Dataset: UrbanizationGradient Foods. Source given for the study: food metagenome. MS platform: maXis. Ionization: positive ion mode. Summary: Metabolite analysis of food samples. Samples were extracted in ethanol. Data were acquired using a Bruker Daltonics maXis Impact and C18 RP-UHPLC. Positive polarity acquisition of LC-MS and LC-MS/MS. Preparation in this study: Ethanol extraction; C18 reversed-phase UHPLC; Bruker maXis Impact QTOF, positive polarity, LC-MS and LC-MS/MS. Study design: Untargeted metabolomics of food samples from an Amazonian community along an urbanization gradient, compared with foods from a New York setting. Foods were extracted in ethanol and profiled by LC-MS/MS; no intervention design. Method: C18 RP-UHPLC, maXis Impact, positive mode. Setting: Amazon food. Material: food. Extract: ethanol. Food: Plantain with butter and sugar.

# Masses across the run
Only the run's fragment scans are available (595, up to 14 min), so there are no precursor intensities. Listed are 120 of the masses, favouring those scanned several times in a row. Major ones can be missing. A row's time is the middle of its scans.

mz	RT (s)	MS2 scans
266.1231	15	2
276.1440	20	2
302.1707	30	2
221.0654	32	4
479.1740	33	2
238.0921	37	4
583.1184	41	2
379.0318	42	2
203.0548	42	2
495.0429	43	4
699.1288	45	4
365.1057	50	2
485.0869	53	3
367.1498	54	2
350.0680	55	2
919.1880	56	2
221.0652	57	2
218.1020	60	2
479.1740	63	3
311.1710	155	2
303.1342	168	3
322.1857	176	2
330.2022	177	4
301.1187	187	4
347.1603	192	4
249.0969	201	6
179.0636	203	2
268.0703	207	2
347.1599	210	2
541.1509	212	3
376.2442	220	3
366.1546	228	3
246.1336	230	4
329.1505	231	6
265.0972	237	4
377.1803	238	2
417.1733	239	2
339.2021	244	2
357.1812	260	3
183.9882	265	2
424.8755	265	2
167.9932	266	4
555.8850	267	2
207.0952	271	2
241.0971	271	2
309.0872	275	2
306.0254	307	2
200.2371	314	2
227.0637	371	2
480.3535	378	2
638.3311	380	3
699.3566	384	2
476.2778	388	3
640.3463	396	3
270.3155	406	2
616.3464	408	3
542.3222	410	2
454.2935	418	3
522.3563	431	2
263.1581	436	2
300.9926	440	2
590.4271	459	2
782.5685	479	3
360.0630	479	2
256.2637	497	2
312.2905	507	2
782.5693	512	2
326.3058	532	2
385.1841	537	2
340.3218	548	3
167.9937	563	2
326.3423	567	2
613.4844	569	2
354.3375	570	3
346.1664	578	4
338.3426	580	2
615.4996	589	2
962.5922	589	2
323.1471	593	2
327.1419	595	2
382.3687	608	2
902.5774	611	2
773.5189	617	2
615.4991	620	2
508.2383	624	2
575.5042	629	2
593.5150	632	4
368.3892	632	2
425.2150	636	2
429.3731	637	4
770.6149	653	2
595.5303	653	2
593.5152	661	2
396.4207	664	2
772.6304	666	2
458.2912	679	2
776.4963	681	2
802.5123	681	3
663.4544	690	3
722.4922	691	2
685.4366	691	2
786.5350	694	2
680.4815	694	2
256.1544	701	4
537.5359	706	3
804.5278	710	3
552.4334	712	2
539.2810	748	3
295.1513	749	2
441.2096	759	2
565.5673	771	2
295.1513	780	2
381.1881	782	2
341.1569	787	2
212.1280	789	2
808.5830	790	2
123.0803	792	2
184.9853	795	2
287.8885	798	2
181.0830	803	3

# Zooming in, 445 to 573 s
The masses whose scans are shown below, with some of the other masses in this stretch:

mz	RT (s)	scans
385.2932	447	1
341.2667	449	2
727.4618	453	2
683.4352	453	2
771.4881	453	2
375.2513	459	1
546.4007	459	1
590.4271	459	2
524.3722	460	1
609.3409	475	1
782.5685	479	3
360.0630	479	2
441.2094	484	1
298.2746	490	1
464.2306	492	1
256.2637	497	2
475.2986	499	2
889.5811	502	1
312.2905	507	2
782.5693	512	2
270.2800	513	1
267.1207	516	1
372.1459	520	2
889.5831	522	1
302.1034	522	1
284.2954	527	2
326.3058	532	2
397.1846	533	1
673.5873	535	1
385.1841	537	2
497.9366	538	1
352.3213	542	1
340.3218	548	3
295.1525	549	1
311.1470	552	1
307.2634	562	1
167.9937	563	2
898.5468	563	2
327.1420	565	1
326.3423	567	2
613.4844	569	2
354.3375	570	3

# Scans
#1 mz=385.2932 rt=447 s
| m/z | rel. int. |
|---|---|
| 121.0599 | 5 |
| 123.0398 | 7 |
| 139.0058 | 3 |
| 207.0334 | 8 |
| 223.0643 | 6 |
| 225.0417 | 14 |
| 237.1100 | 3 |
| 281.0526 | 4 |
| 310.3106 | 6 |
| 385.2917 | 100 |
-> No confident formula. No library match.

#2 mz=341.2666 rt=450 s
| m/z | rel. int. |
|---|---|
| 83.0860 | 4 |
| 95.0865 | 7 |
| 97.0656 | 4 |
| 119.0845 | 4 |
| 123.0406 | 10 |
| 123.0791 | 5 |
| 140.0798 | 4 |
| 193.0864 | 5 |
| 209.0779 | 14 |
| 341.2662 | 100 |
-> Small ions: 97.0656 C6H9O+, 95.0865 C7H11+, 83.0860 C6H11+. No confident formula. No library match.

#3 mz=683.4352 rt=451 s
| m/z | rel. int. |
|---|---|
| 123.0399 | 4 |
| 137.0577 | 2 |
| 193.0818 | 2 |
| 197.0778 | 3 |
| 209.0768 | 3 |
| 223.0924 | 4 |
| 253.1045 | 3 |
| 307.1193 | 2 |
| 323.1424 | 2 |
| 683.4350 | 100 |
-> Ion formula probably C35H64NaO11+. Another ion of the same compound would help confirm this.
Assigned peaks:
  683.4350 = precursor
  307.1193 = C16H19O6+
  253.1045 = C11H18NaO5+
  197.0778 = C8H14NaO4+
  137.0577 = C6H10NaO2+

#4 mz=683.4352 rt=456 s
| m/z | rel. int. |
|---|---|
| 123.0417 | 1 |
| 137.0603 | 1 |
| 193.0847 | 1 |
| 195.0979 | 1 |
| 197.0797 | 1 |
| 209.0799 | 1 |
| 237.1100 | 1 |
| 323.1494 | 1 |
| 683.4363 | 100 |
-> Ion formula probably C35H64NaO11+. Another ion of the same compound would help confirm this.
Assigned peaks:
  683.4363 = precursor
  323.1494 = C17H23O6+
  237.1100 = C11H18NaO4+
  209.0799 = C11H13O4+
  193.0847 = C9H14NaO3+
  137.0603 = C8H9O2+

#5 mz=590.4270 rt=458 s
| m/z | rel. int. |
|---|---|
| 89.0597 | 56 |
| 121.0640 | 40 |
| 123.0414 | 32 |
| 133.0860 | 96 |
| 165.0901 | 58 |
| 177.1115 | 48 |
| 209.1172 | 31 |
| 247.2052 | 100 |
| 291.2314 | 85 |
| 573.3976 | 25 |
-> Tentatively CCCCCCCCCc1ccc(OCCOCCOCCOCCOCCOCCOCCOCCO)cc1 or a related isomer (C31H56O9, [M+NH4]+). Likely class: Benzene and substituted derivatives.
Assigned peaks:
  573.3976 = C31H57O9+ (loss of NH3)
  291.2314 = C19H31O2+
  247.2052 = C17H27O+
  209.1172 = C12H17O3+
  165.0901 = C10H13O2+
  121.0640 = C8H9O+
Structure candidates for C31H56O9 [M+NH4]+, most likely first:
  CCCCCCC(C)(C)c1ccc(OCCOCCOCCOCCOCCOCCOCCOCCO)cc1 (0.19)
  CCCCCCCCCc1ccc(OCCOCCOCCOCCOCCOCCOCCOCCO)cc1 (0.19)
  other (0.62)

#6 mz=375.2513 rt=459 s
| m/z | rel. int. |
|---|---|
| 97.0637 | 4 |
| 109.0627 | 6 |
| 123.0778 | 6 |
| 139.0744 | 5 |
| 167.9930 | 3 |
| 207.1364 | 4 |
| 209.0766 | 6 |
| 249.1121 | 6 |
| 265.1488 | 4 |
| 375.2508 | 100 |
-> Ion C21H36NaO4+, likely [M+Na]+ of C21H36O4; structure open.

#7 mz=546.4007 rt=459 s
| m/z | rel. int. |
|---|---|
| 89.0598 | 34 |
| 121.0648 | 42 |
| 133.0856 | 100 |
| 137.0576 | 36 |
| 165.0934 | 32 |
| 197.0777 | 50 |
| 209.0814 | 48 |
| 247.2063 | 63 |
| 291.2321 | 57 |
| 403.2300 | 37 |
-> The ion is C29H56NO8+.

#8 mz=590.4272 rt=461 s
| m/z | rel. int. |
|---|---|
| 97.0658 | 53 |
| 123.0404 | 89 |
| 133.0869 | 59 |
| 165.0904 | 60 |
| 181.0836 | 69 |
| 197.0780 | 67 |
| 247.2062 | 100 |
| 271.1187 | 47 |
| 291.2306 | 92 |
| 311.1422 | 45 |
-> Ion formula probably C31H60NO9+.

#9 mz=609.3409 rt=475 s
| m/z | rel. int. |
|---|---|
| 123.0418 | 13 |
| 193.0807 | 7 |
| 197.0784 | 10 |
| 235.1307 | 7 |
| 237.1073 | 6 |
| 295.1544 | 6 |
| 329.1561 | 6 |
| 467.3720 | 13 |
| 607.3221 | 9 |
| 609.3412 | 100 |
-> No confident formula. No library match.

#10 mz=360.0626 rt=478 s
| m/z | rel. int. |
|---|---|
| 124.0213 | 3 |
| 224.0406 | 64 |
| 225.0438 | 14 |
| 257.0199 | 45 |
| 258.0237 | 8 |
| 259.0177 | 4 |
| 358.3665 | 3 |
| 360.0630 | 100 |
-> Ion formula probably C20H14N3S2+.
Assigned peaks:
  360.0630 = precursor
  257.0199 = C13H9N2S2+ (loss of C7H5N)
  224.0406 = C13H8N2S+•
  124.0213 = C6H6NS+

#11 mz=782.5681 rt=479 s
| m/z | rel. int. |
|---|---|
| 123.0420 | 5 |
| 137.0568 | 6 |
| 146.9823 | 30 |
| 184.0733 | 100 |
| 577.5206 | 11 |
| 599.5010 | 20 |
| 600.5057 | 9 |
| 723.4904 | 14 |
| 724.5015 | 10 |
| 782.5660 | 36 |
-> The ion is C42H82NNaO8P+. Likely class: Glycerophospholipids.
Assigned peaks:
  782.5660 = precursor
  723.4904 = C39H73NaO8P+ (loss of C3H9N)
  577.5206 = C37H69O4+
  146.9823 = C2H5NaO4P+
  137.0568 = C6H10NaO2+

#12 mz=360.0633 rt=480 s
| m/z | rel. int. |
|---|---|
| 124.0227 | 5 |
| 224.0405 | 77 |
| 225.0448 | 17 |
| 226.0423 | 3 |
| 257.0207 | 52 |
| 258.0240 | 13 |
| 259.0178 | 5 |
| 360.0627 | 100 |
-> Ion formula probably C20H14N3S2+.
Assigned peaks:
  360.0627 = precursor
  257.0207 = C13H9N2S2+ (loss of C7H5N)
  224.0405 = C13H8N2S+•

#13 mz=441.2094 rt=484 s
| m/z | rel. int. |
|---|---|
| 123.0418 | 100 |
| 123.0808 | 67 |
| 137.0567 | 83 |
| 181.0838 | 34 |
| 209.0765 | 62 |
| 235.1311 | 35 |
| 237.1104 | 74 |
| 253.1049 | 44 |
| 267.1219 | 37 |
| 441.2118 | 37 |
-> Small ions: 123.0808 C8H11O+. No confident formula. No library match.

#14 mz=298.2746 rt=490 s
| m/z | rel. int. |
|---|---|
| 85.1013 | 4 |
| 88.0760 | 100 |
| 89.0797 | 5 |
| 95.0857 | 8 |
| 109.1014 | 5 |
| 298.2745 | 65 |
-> Ion C18H36NO2+, likely [M+H]+ of C18H35NO2; structure open.
Assigned peaks:
  298.2745 = precursor
  109.1014 = C8H13+ (loss of C10H23NO2)
  95.0857 = C7H11+
  88.0760 = C4H10NO+
  85.1013 = C6H13+
Structure candidates for C18H35NO2 [M+H]+, most likely first:
  1-morpholin-4-yltetradecan-1-one, CCCCCCCCCCCCCC(=O)N1CCOCC1 (0.36)
  other (0.64)

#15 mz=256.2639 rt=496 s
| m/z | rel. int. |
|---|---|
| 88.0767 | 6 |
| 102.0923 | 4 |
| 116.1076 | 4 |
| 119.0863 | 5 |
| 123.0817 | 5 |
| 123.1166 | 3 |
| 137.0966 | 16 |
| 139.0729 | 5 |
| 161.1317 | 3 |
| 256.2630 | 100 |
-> The ion is C16H34NO+. A better scan would help confirm this.

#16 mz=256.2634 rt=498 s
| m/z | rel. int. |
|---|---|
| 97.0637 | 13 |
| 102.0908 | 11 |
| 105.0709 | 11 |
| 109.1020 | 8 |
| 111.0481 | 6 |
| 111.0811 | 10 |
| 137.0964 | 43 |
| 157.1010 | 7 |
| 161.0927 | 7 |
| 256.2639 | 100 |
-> Ion formula probably C16H34NO+.

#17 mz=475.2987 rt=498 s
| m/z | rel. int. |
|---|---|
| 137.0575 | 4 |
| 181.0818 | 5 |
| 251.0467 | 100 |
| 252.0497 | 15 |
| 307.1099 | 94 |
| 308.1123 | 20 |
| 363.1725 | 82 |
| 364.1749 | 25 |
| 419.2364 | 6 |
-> Ion C28H44O4P+, likely [M+H]+ of C28H43O4P; structure open. Likely class: Organic phosphoric acids and derivatives.
Assigned peaks:
  419.2364 = C24H36O4P+ (loss of C4H8)
  363.1725 = C20H28O4P+ (loss of C8H16)
  307.1099 = C16H20O4P+ (loss of C12H24)
  251.0467 = C12H12O4P+

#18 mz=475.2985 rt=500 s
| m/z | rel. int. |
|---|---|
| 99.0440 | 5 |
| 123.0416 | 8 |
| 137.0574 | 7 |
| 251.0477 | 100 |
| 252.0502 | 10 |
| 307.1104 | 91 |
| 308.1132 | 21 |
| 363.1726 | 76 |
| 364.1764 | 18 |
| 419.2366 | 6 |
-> Ion C28H44O4P+, likely [M+H]+ of C28H43O4P; structure open. Likely class: Organic phosphoric acids and derivatives.
Assigned peaks:
  419.2366 = C24H36O4P+ (loss of C4H8)
  363.1726 = C20H28O4P+ (loss of C8H16)
  307.1104 = C16H20O4P+ (loss of C12H24)
  251.0477 = C12H12O4P+

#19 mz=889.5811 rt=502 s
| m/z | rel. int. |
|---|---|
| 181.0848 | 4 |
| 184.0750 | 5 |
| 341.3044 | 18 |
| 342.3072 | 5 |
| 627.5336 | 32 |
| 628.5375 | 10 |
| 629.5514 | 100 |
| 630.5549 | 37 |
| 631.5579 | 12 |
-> Tentatively the lipid PI 38:3 (C47H85O13P, [M+H]+).
Assigned peaks:
  629.5514 = C41H73O4+
  627.5336 = C41H71O4+
  341.3044 = C21H41O3+

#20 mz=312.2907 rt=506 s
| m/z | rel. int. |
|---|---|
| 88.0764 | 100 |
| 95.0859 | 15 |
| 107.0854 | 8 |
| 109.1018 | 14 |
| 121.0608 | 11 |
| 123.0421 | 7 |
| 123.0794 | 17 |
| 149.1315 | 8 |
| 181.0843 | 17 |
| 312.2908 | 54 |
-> Candidate ion formulas, none certain: C19H38NO2+ 0.53. Top candidate: [M+H]+ of C19H37NO2. Assuming C19H38NO2+: assigned product ions: 149.1315 C11H17+, 109.1018 C8H13+, 107.0854 C8H11+, 95.0859 C7H11+, 88.0764 C4H10NO+. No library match.

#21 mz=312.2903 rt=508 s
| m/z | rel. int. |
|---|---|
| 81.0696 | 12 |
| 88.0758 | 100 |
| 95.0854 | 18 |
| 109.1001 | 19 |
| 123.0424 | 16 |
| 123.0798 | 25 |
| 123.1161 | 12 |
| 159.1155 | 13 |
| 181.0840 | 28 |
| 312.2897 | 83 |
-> Candidate ion formulas, none certain: C19H38NO2+ 0.51. Top candidate: [M+H]+ of C19H37NO2. Assuming C19H38NO2+: fragments: 123.1161 C9H15+, 123.0798 C8H11O+, 95.0854 C7H11+, 88.0758 C4H10NO+, 81.0696 C6H9+. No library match.

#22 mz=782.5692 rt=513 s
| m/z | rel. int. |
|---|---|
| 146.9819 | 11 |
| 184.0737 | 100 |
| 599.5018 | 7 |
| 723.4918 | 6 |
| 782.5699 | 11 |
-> The ion is C42H82NNaO8P+. Likely class: Glycerophospholipids.
Assigned peaks:
  782.5699 = precursor
  723.4918 = C39H73NaO8P+ (loss of C3H9N)
  146.9819 = C2H5NaO4P+

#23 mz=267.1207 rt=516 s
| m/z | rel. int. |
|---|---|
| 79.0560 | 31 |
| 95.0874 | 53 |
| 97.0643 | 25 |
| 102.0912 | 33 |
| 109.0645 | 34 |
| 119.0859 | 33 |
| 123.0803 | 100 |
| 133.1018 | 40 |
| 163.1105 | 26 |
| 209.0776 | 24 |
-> Ion formula probably C12H20NaO5+. The call may need more than this one scan.
Assigned peaks:
  209.0776 = C9H14NaO4+ (loss of C3H6O)
  133.1018 = C10H13+
  123.0803 = C8H11O+ (loss of C4H9NaO4)
  119.0859 = C9H11+
  109.0645 = C7H9O+ (loss of C5H11NaO4)
  97.0643 = C6H9O+ (loss of C6H11NaO4)

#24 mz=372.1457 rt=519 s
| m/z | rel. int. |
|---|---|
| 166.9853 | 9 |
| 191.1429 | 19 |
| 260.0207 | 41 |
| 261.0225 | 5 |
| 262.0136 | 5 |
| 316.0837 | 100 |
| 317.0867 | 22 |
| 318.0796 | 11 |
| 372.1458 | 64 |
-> Ion C21H26NOS2+, likely [M+H]+ of C21H25NOS2; structure open.
Assigned peaks:
  372.1458 = precursor
  316.0837 = C17H18NOS2+ (loss of C4H8)
  260.0207 = C13H10NOS2+ (loss of C8H16)
  191.1429 = C13H19O+ (loss of C8H7NS2)
Structure candidates for C21H25NOS2 [M+H]+, most likely first:
  CC(C)(C)c1cc(Sc2nc3ccccc3s2)cc(C(C)(C)C)c1O (in silico) (0.19)
  CC(C)(C)c1cc(Sc2nc3ccccc3s2)c(O)c(C(C)(C)C)c1 (in silico) (0.04)
  other (0.77)

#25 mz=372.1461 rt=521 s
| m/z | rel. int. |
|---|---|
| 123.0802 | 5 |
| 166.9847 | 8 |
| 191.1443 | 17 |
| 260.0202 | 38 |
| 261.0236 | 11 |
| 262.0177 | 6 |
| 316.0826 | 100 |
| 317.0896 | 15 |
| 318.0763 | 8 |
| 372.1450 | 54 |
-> Ion C21H26NOS2+, likely [M+H]+ of C21H25NOS2; structure open.
Assigned peaks:
  372.1450 = precursor
  317.0896 = C17H19NOS2+•
  316.0826 = C17H18NOS2+ (loss of C4H8)
  260.0202 = C13H10NOS2+ (loss of C8H16)
  123.0802 = C8H11O+
Structure candidates for C21H25NOS2 [M+H]+, most likely first:
  CC(C)(C)c1cc(Sc2nc3ccccc3s2)cc(C(C)(C)C)c1O (in silico) (0.19)
  CC(C)(C)c1cc(Sc2nc3ccccc3s2)c(O)c(C(C)(C)C)c1 (in silico) (0.04)
  other (0.77)

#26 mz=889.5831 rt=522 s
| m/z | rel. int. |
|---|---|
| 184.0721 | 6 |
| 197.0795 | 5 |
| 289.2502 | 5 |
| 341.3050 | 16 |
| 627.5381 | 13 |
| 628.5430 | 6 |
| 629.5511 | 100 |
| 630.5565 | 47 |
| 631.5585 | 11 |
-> Tentatively the lipid PI 38:3 (C47H85O13P, [M+H]+).
Assigned peaks:
  629.5511 = C41H73O4+
  627.5381 = C41H71O4+
  341.3050 = C21H41O3+

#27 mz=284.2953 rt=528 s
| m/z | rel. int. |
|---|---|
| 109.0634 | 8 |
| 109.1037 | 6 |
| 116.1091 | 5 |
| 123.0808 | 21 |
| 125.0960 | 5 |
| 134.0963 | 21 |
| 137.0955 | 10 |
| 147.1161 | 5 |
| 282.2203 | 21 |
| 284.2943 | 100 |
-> Ion formula probably C18H38NO+.

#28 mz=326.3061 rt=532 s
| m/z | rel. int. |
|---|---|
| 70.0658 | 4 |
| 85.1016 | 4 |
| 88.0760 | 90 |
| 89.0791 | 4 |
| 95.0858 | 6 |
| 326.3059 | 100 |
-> The ion is C20H40NO2+.
Assigned peaks:
  326.3059 = precursor
  95.0858 = C7H11+
  88.0760 = C4H10NO+
  85.1016 = C6H13+
  70.0658 = C4H8N+

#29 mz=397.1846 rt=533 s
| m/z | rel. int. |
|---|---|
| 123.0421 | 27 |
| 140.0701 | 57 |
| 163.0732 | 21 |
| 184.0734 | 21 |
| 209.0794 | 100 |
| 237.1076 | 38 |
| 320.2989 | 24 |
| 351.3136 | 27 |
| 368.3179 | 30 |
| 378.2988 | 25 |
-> No confident formula. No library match.

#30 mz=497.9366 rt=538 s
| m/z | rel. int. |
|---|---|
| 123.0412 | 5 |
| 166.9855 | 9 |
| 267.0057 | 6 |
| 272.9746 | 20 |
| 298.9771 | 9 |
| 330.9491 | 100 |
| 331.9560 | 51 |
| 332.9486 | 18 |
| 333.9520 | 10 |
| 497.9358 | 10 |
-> Likely inorganic or metal-containing ion. A better scan would help confirm this.

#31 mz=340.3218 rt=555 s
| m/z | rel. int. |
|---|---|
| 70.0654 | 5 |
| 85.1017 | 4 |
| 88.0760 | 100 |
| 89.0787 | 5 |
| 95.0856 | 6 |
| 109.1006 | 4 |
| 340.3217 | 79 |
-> Ion C21H42NO2+, likely [M+H]+ of C21H41NO2; structure open.
Assigned peaks:
  340.3217 = precursor
  109.1006 = C8H13+
  95.0856 = C7H11+
  88.0760 = C4H10NO+
  85.1017 = C6H13+
  70.0654 = C4H8N+
Structure candidates for C21H41NO2 [M+H]+, most likely first:
  1-morpholin-4-ylheptadecan-1-one, CCCCCCCCCCCCCCCCC(=O)N1CCOCC1 (0.28)
  other (0.72)

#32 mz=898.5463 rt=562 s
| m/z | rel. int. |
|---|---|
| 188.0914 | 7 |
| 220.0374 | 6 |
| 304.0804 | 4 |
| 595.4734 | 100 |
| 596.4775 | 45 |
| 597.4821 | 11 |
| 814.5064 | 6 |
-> Probably PI 38:7, C47H77O13P, as [M+NH4]+.
Assigned peaks:
  595.4734 = C39H63O4+
  220.0374 = C7H11NO5P+
  188.0914 = C8H14NO4+

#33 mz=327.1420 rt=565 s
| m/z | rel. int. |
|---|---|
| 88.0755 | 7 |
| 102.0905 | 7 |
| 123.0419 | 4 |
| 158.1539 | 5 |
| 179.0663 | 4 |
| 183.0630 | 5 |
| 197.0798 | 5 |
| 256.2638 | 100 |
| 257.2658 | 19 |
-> Ion formula probably C14H24NaO7+. The call may need more than this one scan.

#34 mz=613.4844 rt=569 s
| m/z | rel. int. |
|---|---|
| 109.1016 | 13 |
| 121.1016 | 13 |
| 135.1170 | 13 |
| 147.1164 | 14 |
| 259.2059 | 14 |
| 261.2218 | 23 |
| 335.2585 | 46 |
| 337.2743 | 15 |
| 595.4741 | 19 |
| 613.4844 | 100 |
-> The ion is C39H65O5+. Likely class: Glycerolipids.
Assigned peaks:
  613.4844 = precursor
  595.4741 = C39H63O4+ (loss of H2O)
  337.2743 = C21H37O3+
  335.2585 = C21H35O3+
  261.2218 = C18H29O+
  259.2059 = C18H27O+
  147.1164 = C11H15+
  135.1170 = C10H15+
  121.1016 = C9H13+
  109.1016 = C8H13+

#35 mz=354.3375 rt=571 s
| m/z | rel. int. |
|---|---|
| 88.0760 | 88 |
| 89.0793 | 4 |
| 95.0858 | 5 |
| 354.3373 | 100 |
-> The ion is C22H44NO2+.
Assigned peaks:
  354.3373 = precursor
  95.0858 = C7H11+
  88.0760 = C4H10NO+

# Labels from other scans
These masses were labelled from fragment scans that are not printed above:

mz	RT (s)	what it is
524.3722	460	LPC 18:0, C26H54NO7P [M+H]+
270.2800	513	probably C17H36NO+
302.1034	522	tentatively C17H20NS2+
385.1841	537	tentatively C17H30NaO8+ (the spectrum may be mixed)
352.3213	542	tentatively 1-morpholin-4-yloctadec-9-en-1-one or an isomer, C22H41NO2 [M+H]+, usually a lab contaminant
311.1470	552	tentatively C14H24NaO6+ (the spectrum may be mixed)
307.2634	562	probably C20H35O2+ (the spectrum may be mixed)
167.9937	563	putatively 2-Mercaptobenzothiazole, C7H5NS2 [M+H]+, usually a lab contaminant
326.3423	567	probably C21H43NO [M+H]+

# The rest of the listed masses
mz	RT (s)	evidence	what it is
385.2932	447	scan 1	unassigned
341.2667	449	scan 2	unassigned
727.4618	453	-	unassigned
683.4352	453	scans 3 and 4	tentatively C35H64NaO11+
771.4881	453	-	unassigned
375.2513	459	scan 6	probably C21H36O4 [M+Na]+
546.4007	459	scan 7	probably C29H56NO8+
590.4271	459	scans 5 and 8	tentatively CCCCCCCCCc1ccc(OCCOCCOCCOCCOCCOCCOCCOCCO)cc1 or an isomer, C31H56O9 [M+NH4]+, usually a lab contaminant
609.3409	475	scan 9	unassigned
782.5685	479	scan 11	C42H82NNaO8P+
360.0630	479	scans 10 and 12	tentatively C20H14N3S2+
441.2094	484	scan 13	unassigned
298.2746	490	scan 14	probably C18H35NO2 [M+H]+
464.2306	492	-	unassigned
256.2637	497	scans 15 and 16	probably C16H34NO+
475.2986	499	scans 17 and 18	probably C28H43O4P [M+H]+
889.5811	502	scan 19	tentatively PI 38:3, C47H85O13P [M+H]+
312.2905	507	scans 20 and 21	unassigned
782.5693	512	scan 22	C42H82NNaO8P+
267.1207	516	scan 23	tentatively C12H20NaO5+
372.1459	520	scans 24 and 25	probably C21H25NOS2 [M+H]+
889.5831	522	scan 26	tentatively PI 38:3, C47H85O13P [M+H]+
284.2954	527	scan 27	tentatively C18H38NO+
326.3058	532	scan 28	C20H40NO2+
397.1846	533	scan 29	unassigned
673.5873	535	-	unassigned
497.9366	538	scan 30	probably an inorganic or metal-containing ion
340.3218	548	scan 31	probably C21H41NO2 [M+H]+
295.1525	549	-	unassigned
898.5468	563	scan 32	likely PI 38:7, C47H77O13P [M+NH4]+
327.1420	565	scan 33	tentatively C14H24NaO7+
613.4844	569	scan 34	C39H65O5+
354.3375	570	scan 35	C22H44NO2+